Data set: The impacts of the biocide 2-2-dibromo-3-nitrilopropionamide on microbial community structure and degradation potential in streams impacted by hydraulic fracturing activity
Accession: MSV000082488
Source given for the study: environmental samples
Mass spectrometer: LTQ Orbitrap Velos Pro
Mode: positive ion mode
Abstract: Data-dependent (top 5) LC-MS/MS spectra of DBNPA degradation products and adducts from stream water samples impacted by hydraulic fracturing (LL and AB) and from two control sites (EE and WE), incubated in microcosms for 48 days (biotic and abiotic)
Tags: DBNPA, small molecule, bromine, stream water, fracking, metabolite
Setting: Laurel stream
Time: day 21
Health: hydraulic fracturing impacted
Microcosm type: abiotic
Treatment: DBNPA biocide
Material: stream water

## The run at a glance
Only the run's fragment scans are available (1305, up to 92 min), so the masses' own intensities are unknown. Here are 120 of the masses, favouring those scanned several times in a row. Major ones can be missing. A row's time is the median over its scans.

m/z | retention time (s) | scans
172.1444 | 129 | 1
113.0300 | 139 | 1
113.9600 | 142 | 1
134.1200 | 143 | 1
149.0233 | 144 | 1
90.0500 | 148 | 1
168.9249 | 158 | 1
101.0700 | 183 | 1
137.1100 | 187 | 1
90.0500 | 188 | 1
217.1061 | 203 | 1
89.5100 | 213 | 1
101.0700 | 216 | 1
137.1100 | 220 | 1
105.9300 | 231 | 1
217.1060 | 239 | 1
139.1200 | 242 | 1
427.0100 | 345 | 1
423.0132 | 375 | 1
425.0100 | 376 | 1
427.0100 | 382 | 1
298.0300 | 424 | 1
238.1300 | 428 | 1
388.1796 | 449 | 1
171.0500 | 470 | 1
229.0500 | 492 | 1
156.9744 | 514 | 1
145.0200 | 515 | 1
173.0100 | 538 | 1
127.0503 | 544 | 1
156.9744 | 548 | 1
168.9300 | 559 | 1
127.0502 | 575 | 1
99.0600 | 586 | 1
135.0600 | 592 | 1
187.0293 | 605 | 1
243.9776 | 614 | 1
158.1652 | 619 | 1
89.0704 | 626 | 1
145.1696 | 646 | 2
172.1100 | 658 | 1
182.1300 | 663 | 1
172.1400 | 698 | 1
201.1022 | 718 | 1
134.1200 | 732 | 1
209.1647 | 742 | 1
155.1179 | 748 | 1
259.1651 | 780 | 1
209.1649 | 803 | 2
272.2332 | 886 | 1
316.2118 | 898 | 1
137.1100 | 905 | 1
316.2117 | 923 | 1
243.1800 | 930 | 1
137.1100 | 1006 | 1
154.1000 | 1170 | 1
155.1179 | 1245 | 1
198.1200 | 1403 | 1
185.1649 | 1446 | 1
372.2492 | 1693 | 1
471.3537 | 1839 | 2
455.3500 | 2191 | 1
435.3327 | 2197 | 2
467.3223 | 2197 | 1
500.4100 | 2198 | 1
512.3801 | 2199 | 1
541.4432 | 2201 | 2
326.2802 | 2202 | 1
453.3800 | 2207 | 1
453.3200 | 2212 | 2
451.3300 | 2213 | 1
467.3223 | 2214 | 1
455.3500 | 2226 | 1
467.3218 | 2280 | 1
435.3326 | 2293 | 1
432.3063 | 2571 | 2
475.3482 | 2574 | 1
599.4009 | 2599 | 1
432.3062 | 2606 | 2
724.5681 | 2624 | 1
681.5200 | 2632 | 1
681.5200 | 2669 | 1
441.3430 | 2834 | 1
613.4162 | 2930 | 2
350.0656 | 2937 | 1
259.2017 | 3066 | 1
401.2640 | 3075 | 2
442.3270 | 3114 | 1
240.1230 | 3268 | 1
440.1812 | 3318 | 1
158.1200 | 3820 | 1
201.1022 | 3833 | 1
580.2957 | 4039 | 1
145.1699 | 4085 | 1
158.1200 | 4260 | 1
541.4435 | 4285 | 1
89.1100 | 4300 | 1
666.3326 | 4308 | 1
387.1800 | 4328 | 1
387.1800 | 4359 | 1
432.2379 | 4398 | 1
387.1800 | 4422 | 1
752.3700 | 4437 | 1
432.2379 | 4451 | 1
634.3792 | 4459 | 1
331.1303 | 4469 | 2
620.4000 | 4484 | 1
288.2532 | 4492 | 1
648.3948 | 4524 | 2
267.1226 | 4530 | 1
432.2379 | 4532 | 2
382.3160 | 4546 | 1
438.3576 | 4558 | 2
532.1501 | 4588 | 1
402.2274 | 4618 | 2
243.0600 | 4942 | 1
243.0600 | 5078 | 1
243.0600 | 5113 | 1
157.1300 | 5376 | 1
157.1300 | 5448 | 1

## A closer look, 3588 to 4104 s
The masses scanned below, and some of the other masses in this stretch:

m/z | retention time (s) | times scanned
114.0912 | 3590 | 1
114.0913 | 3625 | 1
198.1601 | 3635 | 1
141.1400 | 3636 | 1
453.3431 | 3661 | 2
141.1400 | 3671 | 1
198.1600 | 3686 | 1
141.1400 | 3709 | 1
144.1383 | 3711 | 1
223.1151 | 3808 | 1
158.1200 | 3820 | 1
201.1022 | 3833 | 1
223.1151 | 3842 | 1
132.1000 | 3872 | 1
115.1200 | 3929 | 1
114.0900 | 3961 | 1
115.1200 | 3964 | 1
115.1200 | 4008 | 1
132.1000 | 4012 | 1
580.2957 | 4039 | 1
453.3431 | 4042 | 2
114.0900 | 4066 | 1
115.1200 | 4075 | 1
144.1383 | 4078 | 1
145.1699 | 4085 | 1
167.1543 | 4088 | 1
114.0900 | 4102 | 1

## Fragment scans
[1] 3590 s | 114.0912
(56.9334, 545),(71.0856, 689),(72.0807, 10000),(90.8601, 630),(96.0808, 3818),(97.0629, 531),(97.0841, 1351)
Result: Ion formula C6H12NO+; adduct and structure open. Confidence 1.00.
Fragment ions: 71.0856 C5H11+ (loss of HNCO) | 72.0807 C4H10N+ (loss of C2H2O) | 96.0808 C6H10N+ (loss of H2O)

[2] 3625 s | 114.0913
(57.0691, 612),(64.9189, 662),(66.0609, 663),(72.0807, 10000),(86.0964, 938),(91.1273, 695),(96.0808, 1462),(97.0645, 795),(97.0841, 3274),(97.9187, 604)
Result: C6H12NO+; most likely C6H11NO as [M+H]+. No structure assigned. Confidence 0.95.
Fragment ions: 57.0691 C4H9+ (loss of C2H3NO) | 72.0807 C4H10N+ (loss of C2H2O) | 86.0964 C5H12N+ (loss of CO) | 96.0808 C6H10N+ (loss of H2O) | 97.0645 C6H9O+ (loss of NH3)

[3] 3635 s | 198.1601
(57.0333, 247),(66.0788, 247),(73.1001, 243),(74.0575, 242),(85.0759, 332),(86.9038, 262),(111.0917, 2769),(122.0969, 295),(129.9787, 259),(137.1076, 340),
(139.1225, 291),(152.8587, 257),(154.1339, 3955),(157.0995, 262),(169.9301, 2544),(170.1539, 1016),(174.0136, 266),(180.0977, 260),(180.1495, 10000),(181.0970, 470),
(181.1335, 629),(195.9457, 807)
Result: Ion formula C10H20N3O+; adduct and structure open. Confidence 0.97.
Fragment ions: 111.0917 C6H11N2+ (loss of C4H9NO) | 154.1339 C8H16N3+ (loss of C2H4O) | 180.1495 C10H18N3+ (loss of H2O) | 181.1335 C10H17N2O+ (loss of NH3)

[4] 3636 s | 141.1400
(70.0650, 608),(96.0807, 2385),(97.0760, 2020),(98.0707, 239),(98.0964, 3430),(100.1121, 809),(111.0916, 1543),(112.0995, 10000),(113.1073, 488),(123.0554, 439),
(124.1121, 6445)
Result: C8H17N2+; most likely C8H16N2 as [M+H]+. No structure assigned. Confidence 0.91.
Fragment ions: 70.0650 C4H8N+ (loss of C4H9N) | 96.0807 C6H10N+ (loss of C2H7N) | 97.0760 C5H9N2+ (loss of C3H8) | 98.0964 C6H12N+ (loss of C2H5N) | 100.1121 C6H14N+ (loss of C2H3N) | 111.0916 C6H11N2+ (loss of C2H6) | 113.1073 C6H13N2+ (loss of C2H4) | 124.1121 C8H14N+ (loss of NH3)

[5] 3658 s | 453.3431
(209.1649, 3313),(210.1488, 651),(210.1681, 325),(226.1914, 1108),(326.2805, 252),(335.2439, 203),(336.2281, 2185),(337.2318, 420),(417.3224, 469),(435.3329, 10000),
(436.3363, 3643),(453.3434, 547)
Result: Ion formula C24H45N4O4+; adduct and structure open. Confidence 1.00. Likely class: Lactams.
Fragment ions: 209.1649 C12H21N2O+ | 210.1488 C12H20NO2+ | 226.1914 C12H24N3O+ | 336.2281 C18H30N3O3+ | 417.3224 C24H41N4O2+ (loss of 2 H2O) | 435.3329 C24H43N4O3+ (loss of H2O) | 453.3434 precursor

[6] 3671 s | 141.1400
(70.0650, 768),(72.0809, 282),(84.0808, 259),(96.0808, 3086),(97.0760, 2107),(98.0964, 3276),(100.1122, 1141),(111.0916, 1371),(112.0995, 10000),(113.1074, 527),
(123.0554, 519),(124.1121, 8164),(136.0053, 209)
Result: C8H17N2+; most likely C8H16N2 as [M+H]+. No structure assigned. Confidence 0.91.
Fragment ions: 70.0650 C4H8N+ (loss of C4H9N) | 96.0808 C6H10N+ (loss of C2H7N) | 97.0760 C5H9N2+ (loss of C3H8) | 98.0964 C6H12N+ (loss of C2H5N) | 100.1122 C6H14N+ (loss of C2H3N) | 111.0916 C6H11N2+ (loss of C2H6) | 113.1074 C6H13N2+ (loss of C2H4) | 124.1121 C8H14N+ (loss of NH3)

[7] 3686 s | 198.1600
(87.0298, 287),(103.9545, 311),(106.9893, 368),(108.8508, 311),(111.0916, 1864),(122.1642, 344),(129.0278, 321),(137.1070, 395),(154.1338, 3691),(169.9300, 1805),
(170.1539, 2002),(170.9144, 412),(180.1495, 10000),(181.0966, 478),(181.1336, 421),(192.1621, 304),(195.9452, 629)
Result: Ion formula C10H20N3O+; adduct and structure open. Confidence 0.97.
Fragment ions: 111.0916 C6H11N2+ (loss of C4H9NO) | 154.1338 C8H16N3+ (loss of C2H4O) | 180.1495 C10H18N3+ (loss of H2O) | 181.1336 C10H17N2O+ (loss of NH3)

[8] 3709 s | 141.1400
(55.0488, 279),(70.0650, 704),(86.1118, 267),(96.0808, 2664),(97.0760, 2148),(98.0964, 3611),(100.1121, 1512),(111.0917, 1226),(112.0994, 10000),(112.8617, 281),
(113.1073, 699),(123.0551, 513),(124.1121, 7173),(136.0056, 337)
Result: C8H17N2+; most likely C8H16N2 as [M+H]+. No structure assigned. Confidence 0.91.
Fragment ions: 70.0650 C4H8N+ (loss of C4H9N) | 96.0808 C6H10N+ (loss of C2H7N) | 97.0760 C5H9N2+ (loss of C3H8) | 98.0964 C6H12N+ (loss of C2H5N) | 100.1121 C6H14N+ (loss of C2H3N) | 111.0917 C6H11N2+ (loss of C2H6) | 113.1073 C6H13N2+ (loss of C2H4) | 124.1121 C8H14N+ (loss of NH3)

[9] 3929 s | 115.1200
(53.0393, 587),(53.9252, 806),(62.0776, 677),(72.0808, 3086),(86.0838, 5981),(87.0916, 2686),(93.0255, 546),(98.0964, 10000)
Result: Unassigned.

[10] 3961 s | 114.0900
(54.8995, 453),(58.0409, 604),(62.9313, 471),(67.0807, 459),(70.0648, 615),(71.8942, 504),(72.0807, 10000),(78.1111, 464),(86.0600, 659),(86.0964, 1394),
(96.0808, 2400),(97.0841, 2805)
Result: Losses from the precursor: CO to 86.0964, C2H2O to 72.0807. By mass alone: 96.0808 C6H10N+, 86.0964 C5H12N+, 86.0600 C4H8NO+, 72.0807 C4H10N+, 70.0648 C4H8N+.

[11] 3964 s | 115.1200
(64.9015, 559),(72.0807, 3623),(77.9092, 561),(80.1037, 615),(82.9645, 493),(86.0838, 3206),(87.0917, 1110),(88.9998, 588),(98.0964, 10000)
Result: Unassigned.

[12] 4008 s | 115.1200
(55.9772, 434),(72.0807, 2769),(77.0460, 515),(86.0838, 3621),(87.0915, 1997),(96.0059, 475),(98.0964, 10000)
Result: Unknown.

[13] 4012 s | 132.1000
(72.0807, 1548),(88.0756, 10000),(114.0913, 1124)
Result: By mass alone: 88.0756 C4H10NO+, 72.0807 C4H10N+.

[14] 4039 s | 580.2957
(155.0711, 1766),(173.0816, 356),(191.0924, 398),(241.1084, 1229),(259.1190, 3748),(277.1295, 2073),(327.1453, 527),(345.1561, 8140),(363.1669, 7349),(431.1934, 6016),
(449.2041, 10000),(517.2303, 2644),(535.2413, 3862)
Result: Tentative composition C26H46NO13+. Confidence 0.88. Likely class: Carboxylic acids and derivatives.
Fragment ions: 155.0711 C8H11O3+ | 241.1084 C12H17O5+ | 259.1190 C12H19O6+ | 277.1295 C12H21O7+ | 327.1453 C16H23O7+ | 345.1561 C16H25O8+ | 363.1669 C16H27O9+ | 517.2303 C24H37O12+ | 535.2413 C24H39O13+ (loss of C2H7N)

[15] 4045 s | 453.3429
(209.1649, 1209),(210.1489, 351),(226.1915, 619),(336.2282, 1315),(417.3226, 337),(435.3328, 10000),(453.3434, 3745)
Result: Tentatively O=C1CCCCC(=O)NCCCCCCNC(=O)CCCCC(=O)NCCCCCCN1 (C24H44N4O4, [M+H]+). Confidence 0.64. Likely class: Lactams.
Candidates for C24H44N4O4 [M+H]+, with the chance of each: O=C1CCCCC(=O)NCCCCCCNC(=O)CCCCC(=O)NCCCCCCN1: 64% | O=C1CCCCCNC(=O)CCCCCNC(=O)CCCCCNC(=O)CCCCCN1: 8% | not listed: 28%
Fragment ions: 209.1649 C12H21N2O+ | 226.1915 C12H24N3O+ | 336.2282 C18H30N3O3+ | 435.3328 C24H43N4O3+ (loss of H2O) | 453.3434 precursor

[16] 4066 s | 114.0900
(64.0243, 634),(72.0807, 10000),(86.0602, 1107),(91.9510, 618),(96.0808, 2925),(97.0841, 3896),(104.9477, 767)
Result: Losses from the precursor: C2H2O to 72.0807. By mass alone: 96.0808 C6H10N+, 86.0602 C4H8NO+, 72.0807 C4H10N+.

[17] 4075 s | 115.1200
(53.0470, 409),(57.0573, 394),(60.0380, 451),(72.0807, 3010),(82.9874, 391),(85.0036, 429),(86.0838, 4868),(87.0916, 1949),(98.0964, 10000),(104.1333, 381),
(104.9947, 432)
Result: No annotation.

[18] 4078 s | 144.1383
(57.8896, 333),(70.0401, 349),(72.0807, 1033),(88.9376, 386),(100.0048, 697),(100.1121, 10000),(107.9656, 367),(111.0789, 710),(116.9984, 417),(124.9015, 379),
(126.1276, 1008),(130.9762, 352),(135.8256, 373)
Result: Tentative composition C8H18NO+. The call may need more than this one scan. Confidence 0.79.
Candidates for C8H17NO [M+H]+, with the chance of each: 3-(diethylamino)butan-2-one, CCN(CC)C(C)C(C)=O: 17% | not listed: 83%
Fragment ions: 72.0807 C4H10N+ (loss of C4H8O) | 100.1121 C6H14N+ (loss of C2H4O) | 126.1276 C8H16N+ (loss of H2O)

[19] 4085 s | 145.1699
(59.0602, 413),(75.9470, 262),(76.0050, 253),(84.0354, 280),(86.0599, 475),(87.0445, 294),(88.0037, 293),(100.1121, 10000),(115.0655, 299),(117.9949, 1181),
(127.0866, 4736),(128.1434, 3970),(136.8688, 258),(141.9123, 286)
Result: Tentative composition C8H21N2+. The call may need more than this one scan. Confidence 0.76.
Fragment ions: 59.0602 C2H7N2+ (loss of C6H14) | 100.1121 C6H14N+ (loss of C2H7N) | 128.1434 C8H18N+ (loss of NH3)

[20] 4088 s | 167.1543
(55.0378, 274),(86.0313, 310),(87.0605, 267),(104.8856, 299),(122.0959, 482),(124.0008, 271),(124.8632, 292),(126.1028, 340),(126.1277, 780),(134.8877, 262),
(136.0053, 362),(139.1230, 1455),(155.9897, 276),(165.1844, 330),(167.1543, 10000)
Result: Tentative composition C10H19N2+.

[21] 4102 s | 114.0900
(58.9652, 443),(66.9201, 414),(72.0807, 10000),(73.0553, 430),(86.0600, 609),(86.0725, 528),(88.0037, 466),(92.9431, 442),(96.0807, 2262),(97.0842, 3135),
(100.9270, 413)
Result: Losses from the precursor: H2O to 96.0807, C2H2O to 72.0807. By mass alone: 96.0807 C6H10N+, 86.0600 C4H8NO+, 72.0807 C4H10N+.

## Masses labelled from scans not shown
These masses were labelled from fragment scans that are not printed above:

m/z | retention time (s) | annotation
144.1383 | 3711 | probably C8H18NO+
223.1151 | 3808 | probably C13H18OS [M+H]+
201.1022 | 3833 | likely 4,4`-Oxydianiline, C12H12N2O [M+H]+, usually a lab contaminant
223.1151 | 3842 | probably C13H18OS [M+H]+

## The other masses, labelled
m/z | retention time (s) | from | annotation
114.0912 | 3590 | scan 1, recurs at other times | C6H12NO+ (perhaps background, or a peak's tail)
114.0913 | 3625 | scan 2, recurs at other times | probably C6H11NO [M+H]+ (perhaps background, or a peak's tail)
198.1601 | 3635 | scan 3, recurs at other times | C10H20N3O+ (perhaps background, or a peak's tail)
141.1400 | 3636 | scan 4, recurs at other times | probably C8H16N2 [M+H]+ (perhaps background, or a peak's tail)
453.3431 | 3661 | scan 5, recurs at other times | C24H45N4O4+ (perhaps background, or a peak's tail)
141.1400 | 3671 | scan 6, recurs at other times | probably C8H16N2 [M+H]+ (perhaps background, or a peak's tail)
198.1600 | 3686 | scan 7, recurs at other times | C10H20N3O+ (perhaps background, or a peak's tail)
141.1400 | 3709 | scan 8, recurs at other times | probably C8H16N2 [M+H]+ (perhaps background, or a peak's tail)
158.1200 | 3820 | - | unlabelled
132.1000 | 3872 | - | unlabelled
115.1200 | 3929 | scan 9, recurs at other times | unlabelled (perhaps background, or a peak's tail)
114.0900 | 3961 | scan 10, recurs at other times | unlabelled (perhaps background, or a peak's tail)
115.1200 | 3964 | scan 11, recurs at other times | unlabelled (perhaps background, or a peak's tail)
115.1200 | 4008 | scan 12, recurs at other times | unlabelled (perhaps background, or a peak's tail)
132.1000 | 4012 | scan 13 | unlabelled
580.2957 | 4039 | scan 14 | tentatively C26H46NO13+
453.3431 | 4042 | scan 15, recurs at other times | tentatively O=C1CCCCC(=O)NCCCCCCNC(=O)CCCCC(=O)NCCCCCCN1, C24H44N4O4 [M+H]+, usually a lab contaminant (perhaps background, or a peak's tail)
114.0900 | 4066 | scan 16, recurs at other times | unlabelled (perhaps background, or a peak's tail)
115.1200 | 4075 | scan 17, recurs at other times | unlabelled (perhaps background, or a peak's tail)
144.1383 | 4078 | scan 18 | tentatively C8H18NO+
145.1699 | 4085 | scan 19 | tentatively C8H21N2+
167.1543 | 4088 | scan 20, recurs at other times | tentatively C10H19N2+ (perhaps background, or a peak's tail)
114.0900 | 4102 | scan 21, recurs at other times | unlabelled (perhaps background, or a peak's tail)